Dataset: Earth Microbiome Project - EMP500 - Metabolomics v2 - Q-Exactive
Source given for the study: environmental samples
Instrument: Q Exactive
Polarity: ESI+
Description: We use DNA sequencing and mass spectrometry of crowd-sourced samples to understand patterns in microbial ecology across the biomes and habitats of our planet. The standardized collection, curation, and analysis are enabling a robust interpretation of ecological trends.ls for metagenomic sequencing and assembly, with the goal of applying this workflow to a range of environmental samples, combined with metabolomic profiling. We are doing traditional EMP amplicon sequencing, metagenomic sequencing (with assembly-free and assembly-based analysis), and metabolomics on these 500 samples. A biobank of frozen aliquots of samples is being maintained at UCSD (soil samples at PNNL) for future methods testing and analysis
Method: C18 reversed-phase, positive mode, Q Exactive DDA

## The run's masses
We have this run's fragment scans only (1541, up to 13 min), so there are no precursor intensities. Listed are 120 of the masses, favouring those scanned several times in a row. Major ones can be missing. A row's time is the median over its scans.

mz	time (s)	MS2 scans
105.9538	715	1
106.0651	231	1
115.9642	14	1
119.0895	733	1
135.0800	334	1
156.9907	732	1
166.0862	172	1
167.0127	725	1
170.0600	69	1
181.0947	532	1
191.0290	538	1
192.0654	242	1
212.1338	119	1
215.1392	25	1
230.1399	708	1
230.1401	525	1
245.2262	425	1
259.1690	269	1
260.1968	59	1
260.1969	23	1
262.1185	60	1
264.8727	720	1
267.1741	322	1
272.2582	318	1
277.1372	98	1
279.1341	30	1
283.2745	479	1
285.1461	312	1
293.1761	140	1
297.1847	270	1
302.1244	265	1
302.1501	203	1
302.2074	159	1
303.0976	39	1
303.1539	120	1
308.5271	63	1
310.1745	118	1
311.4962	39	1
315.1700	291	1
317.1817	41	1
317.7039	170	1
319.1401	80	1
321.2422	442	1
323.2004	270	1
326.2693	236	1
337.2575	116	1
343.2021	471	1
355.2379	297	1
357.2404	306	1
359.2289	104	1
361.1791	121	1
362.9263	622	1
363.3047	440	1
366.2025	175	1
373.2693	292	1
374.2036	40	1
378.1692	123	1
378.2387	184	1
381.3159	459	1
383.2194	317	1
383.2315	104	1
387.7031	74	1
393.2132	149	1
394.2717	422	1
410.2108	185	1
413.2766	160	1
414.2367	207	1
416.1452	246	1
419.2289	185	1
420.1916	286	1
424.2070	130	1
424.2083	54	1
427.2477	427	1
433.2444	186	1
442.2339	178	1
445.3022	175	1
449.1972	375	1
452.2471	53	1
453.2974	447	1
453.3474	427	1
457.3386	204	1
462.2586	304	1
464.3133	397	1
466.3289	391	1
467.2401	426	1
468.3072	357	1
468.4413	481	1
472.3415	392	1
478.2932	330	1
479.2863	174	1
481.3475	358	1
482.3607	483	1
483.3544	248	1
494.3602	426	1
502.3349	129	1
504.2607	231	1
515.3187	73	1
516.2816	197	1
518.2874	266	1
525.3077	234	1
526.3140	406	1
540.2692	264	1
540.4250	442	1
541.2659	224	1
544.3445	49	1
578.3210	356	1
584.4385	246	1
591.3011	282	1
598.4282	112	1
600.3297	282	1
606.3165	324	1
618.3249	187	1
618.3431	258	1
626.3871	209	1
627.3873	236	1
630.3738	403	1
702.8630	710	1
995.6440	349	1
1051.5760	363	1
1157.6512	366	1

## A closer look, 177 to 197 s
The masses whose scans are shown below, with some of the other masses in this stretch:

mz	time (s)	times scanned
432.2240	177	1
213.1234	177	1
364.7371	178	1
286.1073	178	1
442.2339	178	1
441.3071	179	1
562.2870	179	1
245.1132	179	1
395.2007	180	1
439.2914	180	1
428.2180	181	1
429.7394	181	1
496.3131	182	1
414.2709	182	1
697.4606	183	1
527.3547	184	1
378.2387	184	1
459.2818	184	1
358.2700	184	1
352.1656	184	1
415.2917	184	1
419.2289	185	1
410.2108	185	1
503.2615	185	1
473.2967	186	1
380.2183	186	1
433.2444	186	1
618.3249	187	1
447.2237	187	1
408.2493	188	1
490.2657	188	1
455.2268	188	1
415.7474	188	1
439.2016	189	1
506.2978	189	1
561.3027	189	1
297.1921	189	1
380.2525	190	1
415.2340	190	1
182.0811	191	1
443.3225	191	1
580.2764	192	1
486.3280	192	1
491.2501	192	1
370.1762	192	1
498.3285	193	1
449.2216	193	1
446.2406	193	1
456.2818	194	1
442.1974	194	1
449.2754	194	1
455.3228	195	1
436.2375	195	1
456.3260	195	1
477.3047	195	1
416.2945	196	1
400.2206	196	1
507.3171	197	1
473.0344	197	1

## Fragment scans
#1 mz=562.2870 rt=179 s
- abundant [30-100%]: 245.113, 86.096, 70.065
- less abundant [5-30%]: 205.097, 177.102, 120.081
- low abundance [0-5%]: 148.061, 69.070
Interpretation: Ion formula C27H40N5O8+; adduct and structure open. (p = 1.00).
Assigned peaks:
- 70.065 C4H8N+
- 86.096 C5H12N+
- 120.081 C8H10N+
- 177.102 C10H13N2O+
- 205.097 C11H13N2O2+
- 245.113 C10H17N2O5+

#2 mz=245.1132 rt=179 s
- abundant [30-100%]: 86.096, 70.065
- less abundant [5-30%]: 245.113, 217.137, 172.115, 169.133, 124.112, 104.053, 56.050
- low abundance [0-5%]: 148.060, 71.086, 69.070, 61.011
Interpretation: Best ion formula, uncertain: C10H17N2O5+. (p = 0.63).
Assigned peaks:
- 56.050 C3H6N+
- 69.070 C5H9+
- 70.065 C4H8N+
- 86.096 C5H12N+
- 124.112 C8H14N+
- 245.113 C10H17N2O5+ (precursor)
Chance of each structure for C10H16N2O5 [M+H]+:
- Prolylglutamic acid, O=C(O)CCC(NC(=O)C1CCCN1)C(=O)O: 13%
- Glu-Pro, NC(CCC(=O)O)C(=O)N1CCCC1C(=O)O: 3%
- something else: 84%

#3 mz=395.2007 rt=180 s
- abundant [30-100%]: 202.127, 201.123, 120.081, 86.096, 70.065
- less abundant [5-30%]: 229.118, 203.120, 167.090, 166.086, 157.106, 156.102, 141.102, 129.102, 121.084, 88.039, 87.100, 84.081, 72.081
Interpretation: Ion C19H28N3O6+, likely [M+H]+ of C19H27N3O6; structure open. The selected precursor is its M+1 isotope peak. (p = 0.87)

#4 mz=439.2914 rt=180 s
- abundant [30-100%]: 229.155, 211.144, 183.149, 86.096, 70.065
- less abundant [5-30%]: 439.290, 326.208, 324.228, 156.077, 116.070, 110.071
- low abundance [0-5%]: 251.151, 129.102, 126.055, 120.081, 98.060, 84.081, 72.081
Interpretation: Ion C22H39N4O5+, likely [M+H]+ of C22H38N4O5; structure open. (p = 0.98). Likely class: Polypeptides.
Assigned peaks:
- 70.065 C4H8N+
- 72.081 C4H10N+
- 84.081 C5H10N+
- 86.096 C5H12N+
- 98.060 C5H8NO+
- 110.071 C5H8N3+
- 116.070 C5H10NO2+
- 120.081 C8H10N+
- 129.102 C6H13N2O+
- 156.077 C6H10N3O2+
- 183.149 C10H19N2O+
- 211.144 C11H19N2O2+
- 229.155 C11H21N2O3+
- 324.228 C17H30N3O3+
- 326.208 C16H28N3O4+
- 439.290 C22H39N4O5+ (precursor)
Chance of each structure for C22H38N4O5 [M+H]+:
- CC(C)CC(N)C(=O)N1CCCC1C(=O)N1CCCC1C(=O)NC(CC(C)C)C(=O)O: 4%
- CCC(C)C(NC(=O)C1CCCN1C(=O)C1CCCN1C(=O)C(N)CC(C)C)C(=O)O (in silico): 4%
- CCC(C)C(N)C(=O)N1CCCC1C(=O)N1CCCC1C(=O)NC(C(=O)O)C(C)CC (in silico): 3%
- CCC(C)C(N)C(=O)N1CCCC1C(=O)N1CCCC1C(=O)NC(CC(C)C)C(=O)O (in silico): 3%
- something else: 86%

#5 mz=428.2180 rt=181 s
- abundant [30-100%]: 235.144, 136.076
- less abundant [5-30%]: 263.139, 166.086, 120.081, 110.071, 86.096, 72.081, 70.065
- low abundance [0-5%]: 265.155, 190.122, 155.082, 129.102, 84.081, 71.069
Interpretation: [M+H]+ of C23H29N3O5; probably Tyr-Val-Phe, CC(C)C(NC(=O)C(N)Cc1ccc(O)cc1)C(=O)NC(Cc1ccccc1)C(=O)O or a near isomer. (p = 0.71). Likely class: Carboxylic acids and derivatives.
Assigned peaks:
- 70.065 C4H8N+
- 72.081 C4H10N+
- 84.081 C5H10N+
- 86.096 C5H12N+
- 110.071 C5H8N3+
- 120.081 C8H10N+
- 136.076 C8H10NO+
- 166.086 C9H12NO2+
- 235.144 C13H19N2O2+
- 263.139 C14H19N2O3+

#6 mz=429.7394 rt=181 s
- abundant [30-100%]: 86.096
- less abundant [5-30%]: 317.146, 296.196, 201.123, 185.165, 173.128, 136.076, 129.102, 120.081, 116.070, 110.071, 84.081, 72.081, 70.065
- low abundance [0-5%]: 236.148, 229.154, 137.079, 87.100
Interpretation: By mass alone: 173.128 C8H17N2O2+, 136.076 C8H10NO+, 129.102 C6H13N2O+, 120.081 C8H10N+, 116.070 C5H10NO2+, 110.071 C5H8N3+, 86.096 C5H12N+, 84.081 C5H10N+, 72.081 C4H10N+, 70.065 C4H8N+. Commonly read as 86.096 (leucine or isoleucine immonium), 70.065 (proline immonium), though other structures fit.

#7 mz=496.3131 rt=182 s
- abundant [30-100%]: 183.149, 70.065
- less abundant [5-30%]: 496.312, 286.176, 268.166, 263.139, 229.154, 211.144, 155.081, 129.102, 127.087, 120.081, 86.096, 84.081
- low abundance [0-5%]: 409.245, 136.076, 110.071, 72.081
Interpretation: Ion C24H42N5O6+, likely [M+H]+ of C24H41N5O6; structure open. (p = 0.99).
Assigned peaks:
- 70.065 C4H8N+
- 72.081 C4H10N+
- 84.081 C5H10N+
- 86.096 C5H12N+
- 120.081 C8H10N+
- 127.087 C6H11N2O+
- 129.102 C6H13N2O+
- 155.081 C7H11N2O2+
- 183.149 C10H19N2O+
- 211.144 C11H19N2O2+
- 229.154 C11H21N2O3+
- 263.139 C14H19N2O3+
- 268.166 C13H22N3O3+
- 286.176 C13H24N3O4+
- 496.312 C24H42N5O6+ (precursor)

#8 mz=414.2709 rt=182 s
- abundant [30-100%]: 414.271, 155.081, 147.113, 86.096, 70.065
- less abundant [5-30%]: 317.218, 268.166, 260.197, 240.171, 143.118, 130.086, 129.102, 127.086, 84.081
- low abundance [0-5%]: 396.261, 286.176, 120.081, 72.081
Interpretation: Ion formula C19H36N5O5+; adduct and structure open. (p = 1.00).
Assigned peaks:
- 70.065 C4H8N+
- 84.081 C5H10N+
- 86.096 C5H12N+
- 127.086 C6H11N2O+
- 129.102 C6H13N2O+
- 130.086 C6H12NO2+
- 143.118 C7H15N2O+
- 147.113 C6H15N2O2+
- 155.081 C7H11N2O2+
- 240.171 C12H22N3O2+
- 260.197 C12H26N3O3+
- 268.166 C13H22N3O3+
- 317.218 C14H29N4O4+
- 414.271 C19H36N5O5+ (precursor)

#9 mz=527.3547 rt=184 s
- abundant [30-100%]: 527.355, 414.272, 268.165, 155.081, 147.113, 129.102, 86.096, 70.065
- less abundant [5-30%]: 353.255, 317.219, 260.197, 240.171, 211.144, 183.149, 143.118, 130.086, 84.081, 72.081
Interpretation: Ion C25H47N6O6+, likely [M+H]+ of C25H46N6O6; structure open. (p = 0.99).
Assigned peaks:
- 70.065 C4H8N+
- 72.081 C4H10N+
- 84.081 C5H10N+
- 86.096 C5H12N+
- 129.102 C6H13N2O+
- 130.086 C6H12NO2+
- 143.118 C7H15N2O+
- 147.113 C6H15N2O2+
- 155.081 C7H11N2O2+
- 183.149 C10H19N2O+
- 211.144 C11H19N2O2+
- 240.171 C12H22N3O2+
- 260.197 C12H26N3O3+
- 268.165 C13H22N3O3+
- 317.219 C14H29N4O4+
- 353.255 C18H33N4O3+
- 414.272 C19H36N5O5+
- 527.355 C25H47N6O6+ (precursor)

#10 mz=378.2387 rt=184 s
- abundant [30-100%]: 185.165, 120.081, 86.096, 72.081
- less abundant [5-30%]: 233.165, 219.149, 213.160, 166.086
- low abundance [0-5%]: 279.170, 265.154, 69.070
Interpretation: Ion C20H32N3O4+, likely [M+H]+ of C20H31N3O4; structure open. (p = 1.00).
Assigned peaks:
- 72.081 C4H10N+
- 86.096 C5H12N+
- 120.081 C8H10N+
- 166.086 C9H12NO2+
- 185.165 C10H21N2O+
- 213.160 C11H21N2O2+
- 219.149 C13H19N2O+
- 233.165 C14H21N2O+
- 265.154 C14H21N2O3+
Chance of each structure for C20H31N3O4 [M+H]+:
- Ile-Val-Phe, CCC(C)C(N)C(=O)NC(C(=O)NC(Cc1ccccc1)C(=O)O)C(C)C: 44%
- Leu-Val-Phe, CC(C)CC(N)C(=O)NC(C(=O)NC(Cc1ccccc1)C(=O)O)C(C)C: 4%
- Val-Ile-Phe, CCC(C)C(NC(=O)C(N)C(C)C)C(=O)NC(Cc1ccccc1)C(=O)O: 3%
- something else: 49%

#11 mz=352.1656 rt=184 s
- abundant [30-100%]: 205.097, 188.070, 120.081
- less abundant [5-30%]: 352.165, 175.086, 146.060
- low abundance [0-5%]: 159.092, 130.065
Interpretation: [M+H]+ of H-phe-trp-oh (C20H21N3O3); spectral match. NC(Cc1ccccc1)C(=O)NC(Cc1c[nH]c2ccccc12)C(=O)O.
Assigned peaks:
- 120.081 C8H10N+ phenylalanine immonium
- 130.065 C9H8N+ indolylmethyl (quinolinium)
- 146.060 C9H8NO+
- 159.092 C10H11N2+ tryptophan immonium
- 175.086 C10H11N2O+
- 188.070 C11H10NO2+ (piece *C(Cc1c[nH]c2ccccc12)C(=O)O)
- 205.097 C11H13N2O2+ (piece *NC(Cc1c[nH]c2ccccc12)C(=O)O)
- 352.165 C20H22N3O3+ (precursor)

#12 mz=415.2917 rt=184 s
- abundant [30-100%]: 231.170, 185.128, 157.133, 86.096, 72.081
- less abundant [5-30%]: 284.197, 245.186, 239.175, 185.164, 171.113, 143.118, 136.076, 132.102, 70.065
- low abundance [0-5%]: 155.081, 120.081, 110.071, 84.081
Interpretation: Ion C20H39N4O5+, likely [M+H]+ of C20H38N4O5; structure open. (p = 0.98).
Assigned peaks:
- 70.065 C4H8N+
- 72.081 C4H10N+
- 84.081 C5H10N+
- 86.096 C5H12N+
- 110.071 C5H8N3+
- 132.102 C6H14NO2+
- 136.076 C8H10NO+
- 143.118 C7H15N2O+
- 155.081 C7H11N2O2+
- 157.133 C8H17N2O+
- 171.113 C8H15N2O2+
- 185.128 C9H17N2O2+
- 185.164 C10H21N2O+
- 231.170 C11H23N2O3+
- 239.175 C13H23N2O2+
- 245.186 C12H25N2O3+
- 284.197 C14H26N3O3+
Chance of each structure for C20H38N4O5 [M+H]+:
- CCC(C)C(NC(=O)C(NC(=O)C(NC(=O)C(C)N)C(C)CC)C(C)C)C(=O)O (in silico): 7%
- CCC(C)C(NC(=O)C(C)N)C(=O)NC(C(=O)NC(CC(C)C)C(=O)O)C(C)C (in silico): 3%
- something else: 90%

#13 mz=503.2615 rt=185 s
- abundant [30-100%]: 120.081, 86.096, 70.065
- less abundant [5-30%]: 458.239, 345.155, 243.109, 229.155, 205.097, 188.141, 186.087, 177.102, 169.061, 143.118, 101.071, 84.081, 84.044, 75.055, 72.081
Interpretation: Best ion formula, uncertain: C24H35N6O6+. (p = 0.61).
Assigned peaks:
- 70.065 C4H8N+
- 72.081 C4H10N+
- 75.055 C2H7N2O+
- 84.044 C4H6NO+
- 84.081 C5H10N+
- 86.096 C5H12N+
- 101.071 C4H9N2O+
- 120.081 C8H10N+
- 143.118 C7H15N2O+
- 169.061 C7H9N2O3+
- 177.102 C10H13N2O+
- 186.087 C7H12N3O3+
- 205.097 C11H13N2O2+
- 229.155 C11H21N2O3+
- 243.109 C9H15N4O4+
- 345.155 C17H21N4O4+
- 458.239 C23H32N5O5+

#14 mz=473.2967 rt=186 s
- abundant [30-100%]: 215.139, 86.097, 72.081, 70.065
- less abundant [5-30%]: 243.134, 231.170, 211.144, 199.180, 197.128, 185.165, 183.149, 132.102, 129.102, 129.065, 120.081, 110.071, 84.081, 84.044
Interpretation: Ion C22H41N4O7+, likely [M+H]+ of C22H40N4O7; structure open. (p = 0.96).
Assigned peaks:
- 70.065 C4H8N+
- 72.081 C4H10N+
- 84.044 C4H6NO+
- 84.081 C5H10N+
- 86.097 C5H12N+
- 110.071 C5H8N3+
- 120.081 C8H10N+
- 129.065 C5H9N2O2+
- 129.102 C6H13N2O+
- 132.102 C6H14NO2+
- 183.149 C10H19N2O+
- 185.165 C10H21N2O+
- 197.128 C10H17N2O2+
- 199.180 C11H23N2O+
- 211.144 C11H19N2O2+
- 215.139 C10H19N2O3+
- 231.170 C11H23N2O3+
- 243.134 C11H19N2O4+

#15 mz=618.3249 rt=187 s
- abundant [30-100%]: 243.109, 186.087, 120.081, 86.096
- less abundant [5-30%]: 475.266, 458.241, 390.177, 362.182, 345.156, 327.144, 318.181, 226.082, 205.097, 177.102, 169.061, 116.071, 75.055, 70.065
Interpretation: Ion C29H44N7O8+, likely [M+H]+ of C29H43N7O8; structure open. (p = 1.00).
Assigned peaks:
- 70.065 C4H8N+
- 75.055 C2H7N2O+
- 86.096 C5H12N+
- 116.071 C5H10NO2+
- 120.081 C8H10N+
- 169.061 C7H9N2O3+
- 177.102 C10H13N2O+
- 186.087 C7H12N3O3+
- 205.097 C11H13N2O2+
- 226.082 C9H12N3O4+
- 243.109 C9H15N4O4+
- 318.181 C17H24N3O3+
- 327.144 C16H23O7+
- 345.156 C17H21N4O4+
- 390.177 C18H24N5O5+
- 475.266 C23H35N6O5+

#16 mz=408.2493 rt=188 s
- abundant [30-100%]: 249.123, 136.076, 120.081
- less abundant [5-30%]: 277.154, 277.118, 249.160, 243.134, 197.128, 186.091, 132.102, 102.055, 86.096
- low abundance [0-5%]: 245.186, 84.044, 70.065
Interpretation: Ion C21H34N3O5+, likely [M+H]+ of C21H33N3O5; structure open. (p = 0.96).
Assigned peaks:
- 86.096 C5H12N+
- 102.055 C4H8NO2+
- 120.081 C8H10N+
- 132.102 C6H14NO2+
- 136.076 C8H10NO+
- 186.091 C12H12NO+
- 197.128 C10H17N2O2+
- 243.134 C11H19N2O4+
- 249.123 C13H17N2O3+
- 249.160 C14H21N2O2+
- 277.118 C14H17N2O4+
- 277.154 C15H21N2O3+

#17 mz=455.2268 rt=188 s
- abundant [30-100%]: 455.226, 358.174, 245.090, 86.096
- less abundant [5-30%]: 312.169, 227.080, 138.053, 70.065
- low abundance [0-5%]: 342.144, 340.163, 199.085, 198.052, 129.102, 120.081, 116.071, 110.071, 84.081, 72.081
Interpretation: Ion C22H32N4NaO5+, likely [M+Na]+ of C22H32N4O5; structure open. (p = 0.82).
Assigned peaks:
- 70.065 C4H8N+
- 72.081 C4H10N+
- 84.081 C5H10N+
- 86.096 C5H12N+
- 110.071 C5H8N3+
- 116.071 C5H10NO2+
- 120.081 C8H10N+
- 129.102 C6H13N2O+
- 138.053 C5H9NNaO2+
- 198.052 C10H9NNaO2+
- 199.085 C10H12N2NaO+
- 227.080 C11H12N2NaO2+
- 245.090 C11H14N2NaO3+
- 312.169 C16H23N3NaO2+
- 340.163 C17H23N3NaO3+
- 358.174 C17H25N3NaO4+
- 455.226 C22H32N4NaO5+ (precursor)

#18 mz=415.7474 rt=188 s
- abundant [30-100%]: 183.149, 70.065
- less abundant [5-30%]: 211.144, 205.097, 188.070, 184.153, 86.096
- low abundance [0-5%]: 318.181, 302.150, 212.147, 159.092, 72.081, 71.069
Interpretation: By mass alone: 86.096 C5H12N+, 70.065 C4H8N+. Commonly read as 86.096 (leucine or isoleucine immonium), 70.065 (proline immonium), though other structures fit.

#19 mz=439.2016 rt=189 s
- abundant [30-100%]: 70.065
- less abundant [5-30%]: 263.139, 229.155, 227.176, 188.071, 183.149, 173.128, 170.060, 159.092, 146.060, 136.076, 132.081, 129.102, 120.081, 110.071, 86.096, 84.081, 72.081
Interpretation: Tentative formulas, best first: C28H27N2O3+, score 0.58; C20H31N4O5S+, score 0.12. Top candidate: [M+H]+ of C28H26N2O3. Assuming C28H27N2O3+: assigned product ions: 263.139 C14H19N2O3+, 188.071 C11H10NO2+, 173.128 C8H17N2O2+, 170.060 C11H8NO+, 159.092 C10H11N2+, 146.060 C9H8NO+, 136.076 C8H10NO+, 132.081 C9H10N+, 129.102 C6H13N2O+, 120.081 C8H10N+, 86.096 C5H12N+, 84.081 C5H10N+, 72.081 C4H10N+, 70.065 C4H8N+.

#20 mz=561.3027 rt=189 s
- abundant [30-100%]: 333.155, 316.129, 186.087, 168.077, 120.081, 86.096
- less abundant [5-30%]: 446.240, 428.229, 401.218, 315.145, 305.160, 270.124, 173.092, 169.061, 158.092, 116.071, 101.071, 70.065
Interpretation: Ion C27H41N6O7+, likely [M+H]+ of C27H40N6O7; structure open. (p = 1.00). Likely class: Polypeptides.
Assigned peaks:
- 70.065 C4H8N+
- 86.096 C5H12N+
- 101.071 C4H9N2O+
- 116.071 C5H10NO2+
- 120.081 C8H10N+
- 158.092 C6H12N3O2+
- 168.077 C7H10N3O2+
- 169.061 C7H9N2O3+
- 173.092 C7H13N2O3+
- 186.087 C7H12N3O3+
- 270.124 C15H16N3O2+
- 316.129 C16H18N3O4+
- 333.155 C16H21N4O4+
- 401.218 C21H29N4O4+
- 428.229 C22H30N5O4+
- 446.240 C22H32N5O5+
Chance of each structure for C27H40N6O7 [M+H]+:
- CCC(C)C(NC(=O)C(Cc1ccccc1)NC(=O)CNC(=O)C(N)CCC(N)=O)C(=O)N1CCCC1C(=O)O (in silico): 20%
- something else: 80%

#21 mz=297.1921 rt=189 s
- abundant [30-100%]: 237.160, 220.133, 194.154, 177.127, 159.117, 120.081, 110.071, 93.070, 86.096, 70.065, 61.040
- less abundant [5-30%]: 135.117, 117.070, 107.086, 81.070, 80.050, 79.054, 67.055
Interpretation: Tentative formulas, best first: C14H25N4O3+, score 0.84. Top candidate: [M+H]+ of C14H24N4O3. Assuming C14H25N4O3+: peaks explained: 237.160 C13H21N2O2+, 220.133 C13H18NO2+, 194.154 C12H20NO+, 177.127 C12H17O+, 159.117 C12H15+, 135.117 C10H15+, 120.081 C8H10N+, 117.070 C9H9+, 110.071 C5H8N3+, 107.086 C8H11+, 93.070 C7H9+, 86.096 C5H12N+, 81.070 C6H9+, 80.050 C5H6N+, 79.054 C6H7+, 70.065 C4H8N+, 67.055 C5H7+.

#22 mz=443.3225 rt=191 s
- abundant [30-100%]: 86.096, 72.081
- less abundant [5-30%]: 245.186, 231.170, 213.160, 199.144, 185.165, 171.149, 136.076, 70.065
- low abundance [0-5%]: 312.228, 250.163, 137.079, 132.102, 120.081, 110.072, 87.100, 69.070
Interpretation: Ion C22H43N4O5+, likely [M+H]+ of C22H42N4O5; structure open. (p = 0.98). Likely class: Polypeptides.
Assigned peaks:
- 70.065 C4H8N+
- 72.081 C4H10N+
- 86.096 C5H12N+
- 136.076 C8H10NO+
- 171.149 C9H19N2O+
- 185.165 C10H21N2O+
- 199.144 C10H19N2O2+
- 213.160 C11H21N2O2+
- 231.170 C11H23N2O3+
- 245.186 C12H25N2O3+

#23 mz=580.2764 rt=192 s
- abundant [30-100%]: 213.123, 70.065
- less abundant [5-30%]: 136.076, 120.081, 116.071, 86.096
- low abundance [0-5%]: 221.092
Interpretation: By mass alone: 136.076 C8H10NO+, 120.081 C8H10N+, 116.071 C5H10NO2+, 86.096 C5H12N+, 70.065 C4H8N+. Commonly read as 120.081 (phenylalanine immonium), 70.065 (proline immonium), though other structures fit.

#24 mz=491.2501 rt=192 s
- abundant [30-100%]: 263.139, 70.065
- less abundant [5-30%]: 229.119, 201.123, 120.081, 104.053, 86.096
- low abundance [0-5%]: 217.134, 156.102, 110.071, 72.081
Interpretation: Ion formula C24H35N4O7+; adduct and structure open. (p = 1.00).
Assigned peaks:
- 70.065 C4H8N+
- 86.096 C5H12N+
- 110.071 C5H8N3+
- 120.081 C8H10N+
- 201.123 C9H17N2O3+
- 217.134 C13H17N2O+
- 229.119 C10H17N2O4+
- 263.139 C14H19N2O3+

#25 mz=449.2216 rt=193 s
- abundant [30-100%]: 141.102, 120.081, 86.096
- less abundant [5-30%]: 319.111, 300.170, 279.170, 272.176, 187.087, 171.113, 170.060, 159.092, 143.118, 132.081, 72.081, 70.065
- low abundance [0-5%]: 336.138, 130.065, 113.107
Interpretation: Ion C22H33N4O4S+, likely [M+H]+ of C22H32N4O4S; structure open. (p = 0.98).
Assigned peaks:
- 70.065 C4H8N+
- 72.081 C4H10N+
- 86.096 C5H12N+
- 113.107 C6H13N2+
- 120.081 C8H10N+
- 130.065 C9H8N+
- 132.081 C9H10N+
- 141.102 C7H13N2O+
- 143.118 C7H15N2O+
- 159.092 C10H11N2+
- 171.113 C8H15N2O2+
- 187.087 C11H11N2O+
- 272.176 C16H22N3O+
- 279.170 C15H23N2O3+
- 300.170 C17H22N3O2+
- 319.111 C16H19N2O3S+
- 336.138 C16H22N3O3S+
Chance of each structure for C22H32N4O4S [M+H]+:
- CCC(C)C(N)C(=O)NC(Cc1c[nH]c2ccccc12)C(=O)NC(CCSC)C(=O)O: 18%
- CSCCC(NC(=O)C(Cc1c[nH]c2ccccc12)NC(=O)C(N)CC(C)C)C(=O)O: 5%
- something else: 77%

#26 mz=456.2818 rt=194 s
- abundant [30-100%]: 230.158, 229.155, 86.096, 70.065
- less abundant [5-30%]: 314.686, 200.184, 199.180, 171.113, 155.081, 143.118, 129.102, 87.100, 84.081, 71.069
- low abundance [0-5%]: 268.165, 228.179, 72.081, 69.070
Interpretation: Ion C21H38N5O6+, likely [M+H]+ of C21H37N5O6; structure open. (p = 0.89).
Assigned peaks:
- 70.065 C4H8N+
- 84.081 C5H10N+
- 86.096 C5H12N+
- 129.102 C6H13N2O+
- 143.118 C7H15N2O+
- 155.081 C7H11N2O2+
- 171.113 C8H15N2O2+
- 199.180 C11H23N2O+
- 229.155 C11H21N2O3+

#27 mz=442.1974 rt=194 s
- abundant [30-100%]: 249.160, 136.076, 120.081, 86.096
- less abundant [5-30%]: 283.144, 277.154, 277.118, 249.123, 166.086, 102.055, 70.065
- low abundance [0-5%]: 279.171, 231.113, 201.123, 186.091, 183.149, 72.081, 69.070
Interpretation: [M+H]+ of C23H27N3O6; a weak lead is Glu-Phe-Phe, NC(CCC(=O)O)C(=O)NC(Cc1ccccc1)C(=O)NC(Cc1ccccc1)C(=O)O or something close to it. (p = 0.52).
Assigned peaks:
- 70.065 C4H8N+
- 72.081 C4H10N+
- 86.096 C5H12N+
- 102.055 C4H8NO2+
- 120.081 C8H10N+
- 136.076 C8H10NO+
- 166.086 C9H12NO2+
- 186.091 C12H12NO+
- 249.123 C13H17N2O3+
- 249.160 C14H21N2O2+
- 277.118 C14H17N2O4+
- 277.154 C15H21N2O3+
- 283.144 C17H19N2O2+
Chance of each structure for C23H27N3O6 [M+H]+:
- Glu-Phe-Phe, NC(CCC(=O)O)C(=O)NC(Cc1ccccc1)C(=O)NC(Cc1ccccc1)C(=O)O: 9%
- Phe-Glu-Phe, NC(Cc1ccccc1)C(=O)NC(CCC(=O)O)C(=O)NC(Cc1ccccc1)C(=O)O: 5%
- something else: 86%

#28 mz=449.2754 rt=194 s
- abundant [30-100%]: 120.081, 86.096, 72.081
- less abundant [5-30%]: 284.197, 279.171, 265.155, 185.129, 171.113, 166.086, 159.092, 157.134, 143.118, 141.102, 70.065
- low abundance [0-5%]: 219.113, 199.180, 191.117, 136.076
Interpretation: Ion C23H37N4O5+, likely [M+H]+ of C23H36N4O5; structure open. (p = 0.96).
Assigned peaks:
- 70.065 C4H8N+
- 72.081 C4H10N+
- 86.096 C5H12N+
- 120.081 C8H10N+
- 141.102 C7H13N2O+
- 143.118 C7H15N2O+
- 157.134 C8H17N2O+
- 159.092 C10H11N2+
- 166.086 C9H12NO2+
- 171.113 C8H15N2O2+
- 185.129 C9H17N2O2+
- 199.180 C11H23N2O+
- 265.155 C14H21N2O3+
- 279.171 C15H23N2O3+
- 284.197 C14H26N3O3+

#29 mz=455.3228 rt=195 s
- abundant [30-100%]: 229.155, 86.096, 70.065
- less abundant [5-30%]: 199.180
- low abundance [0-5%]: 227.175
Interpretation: Ion formula C23H43N4O5+; adduct and structure open. (p = 1.00).
Assigned peaks:
- 70.065 C4H8N+
- 86.096 C5H12N+
- 199.180 C11H23N2O+
- 227.175 C12H23N2O2+
- 229.155 C11H21N2O3+

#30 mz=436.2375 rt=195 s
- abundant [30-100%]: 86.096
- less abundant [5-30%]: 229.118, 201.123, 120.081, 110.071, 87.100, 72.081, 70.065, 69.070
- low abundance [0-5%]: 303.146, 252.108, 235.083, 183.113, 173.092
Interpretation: By mass alone: 120.081 C8H10N+, 110.071 C5H8N3+, 86.096 C5H12N+, 72.081 C4H10N+, 70.065 C4H8N+, 69.070 C5H9+. Commonly read as 110.071 (histidine immonium), 86.096 (leucine or isoleucine immonium), though other structures fit. Tentative formulas, best first: C21H34N5O3S+, score 0.19.

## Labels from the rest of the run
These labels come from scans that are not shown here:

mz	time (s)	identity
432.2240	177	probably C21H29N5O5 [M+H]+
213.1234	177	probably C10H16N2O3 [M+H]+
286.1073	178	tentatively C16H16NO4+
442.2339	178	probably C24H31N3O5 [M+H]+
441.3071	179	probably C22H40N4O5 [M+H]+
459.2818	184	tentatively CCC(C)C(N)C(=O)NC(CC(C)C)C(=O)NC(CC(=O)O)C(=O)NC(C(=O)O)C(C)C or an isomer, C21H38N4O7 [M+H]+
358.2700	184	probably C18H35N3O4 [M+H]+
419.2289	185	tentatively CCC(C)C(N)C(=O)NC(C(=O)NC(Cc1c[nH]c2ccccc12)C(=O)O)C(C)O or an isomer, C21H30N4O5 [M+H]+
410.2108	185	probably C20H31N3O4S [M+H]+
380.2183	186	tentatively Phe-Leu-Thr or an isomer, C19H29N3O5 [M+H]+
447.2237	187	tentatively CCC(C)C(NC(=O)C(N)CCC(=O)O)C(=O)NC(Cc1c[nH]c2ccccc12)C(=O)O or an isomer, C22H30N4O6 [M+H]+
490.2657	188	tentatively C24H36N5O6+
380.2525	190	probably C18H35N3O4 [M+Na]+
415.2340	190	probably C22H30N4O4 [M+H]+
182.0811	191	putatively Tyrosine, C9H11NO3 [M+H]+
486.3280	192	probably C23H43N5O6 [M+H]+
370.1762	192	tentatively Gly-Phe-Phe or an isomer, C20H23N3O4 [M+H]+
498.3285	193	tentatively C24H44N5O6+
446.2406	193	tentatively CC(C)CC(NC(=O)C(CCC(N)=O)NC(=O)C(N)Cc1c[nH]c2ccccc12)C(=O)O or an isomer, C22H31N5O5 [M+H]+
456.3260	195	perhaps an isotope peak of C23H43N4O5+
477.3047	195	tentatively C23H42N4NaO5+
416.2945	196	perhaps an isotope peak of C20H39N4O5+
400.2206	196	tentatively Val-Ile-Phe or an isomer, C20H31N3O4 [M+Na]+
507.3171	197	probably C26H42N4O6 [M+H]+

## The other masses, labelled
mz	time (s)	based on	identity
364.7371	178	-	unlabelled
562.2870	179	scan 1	C27H40N5O8+
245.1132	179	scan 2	tentatively C10H17N2O5+
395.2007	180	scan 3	perhaps an isotope peak of C19H28N3O6+
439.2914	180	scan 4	probably C22H38N4O5 [M+H]+
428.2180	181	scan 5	likely Tyr-Val-Phe or an isomer, C23H29N3O5 [M+H]+
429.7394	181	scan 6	unlabelled
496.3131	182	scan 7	probably C24H41N5O6 [M+H]+
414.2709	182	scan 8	C19H36N5O5+
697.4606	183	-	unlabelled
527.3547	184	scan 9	probably C25H46N6O6 [M+H]+
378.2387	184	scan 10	probably C20H31N3O4 [M+H]+
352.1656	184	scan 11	putatively H-phe-trp-oh, C20H21N3O3 [M+H]+
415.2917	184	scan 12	probably C20H38N4O5 [M+H]+
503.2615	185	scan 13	tentatively C24H35N6O6+
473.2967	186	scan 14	probably C22H40N4O7 [M+H]+
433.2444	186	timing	probably [M+H]+ of the molecule that gives 455.2268 (C22H32N4O5)
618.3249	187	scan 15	probably C29H43N7O8 [M+H]+
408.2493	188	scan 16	probably C21H33N3O5 [M+H]+
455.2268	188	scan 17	probably C22H32N4O5 [M+Na]+
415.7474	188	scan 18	unlabelled
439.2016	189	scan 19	unlabelled
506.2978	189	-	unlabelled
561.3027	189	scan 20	probably C27H40N6O7 [M+H]+
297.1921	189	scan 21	unlabelled
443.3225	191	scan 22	probably C22H42N4O5 [M+H]+
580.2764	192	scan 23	unlabelled
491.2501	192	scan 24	C24H35N4O7+
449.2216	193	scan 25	probably C22H32N4O4S [M+H]+
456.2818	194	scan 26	probably C21H37N5O6 [M+H]+
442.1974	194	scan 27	tentatively Glu-Phe-Phe or an isomer, C23H27N3O6 [M+H]+
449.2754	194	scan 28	probably C23H36N4O5 [M+H]+
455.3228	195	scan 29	C23H43N4O5+
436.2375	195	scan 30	unlabelled
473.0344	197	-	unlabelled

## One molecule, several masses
- At 188 s, 2 masses probably come from one molecule, C22H32N4O5: 455.2268 [M+Na]+ and 433.2444 [M+H]+.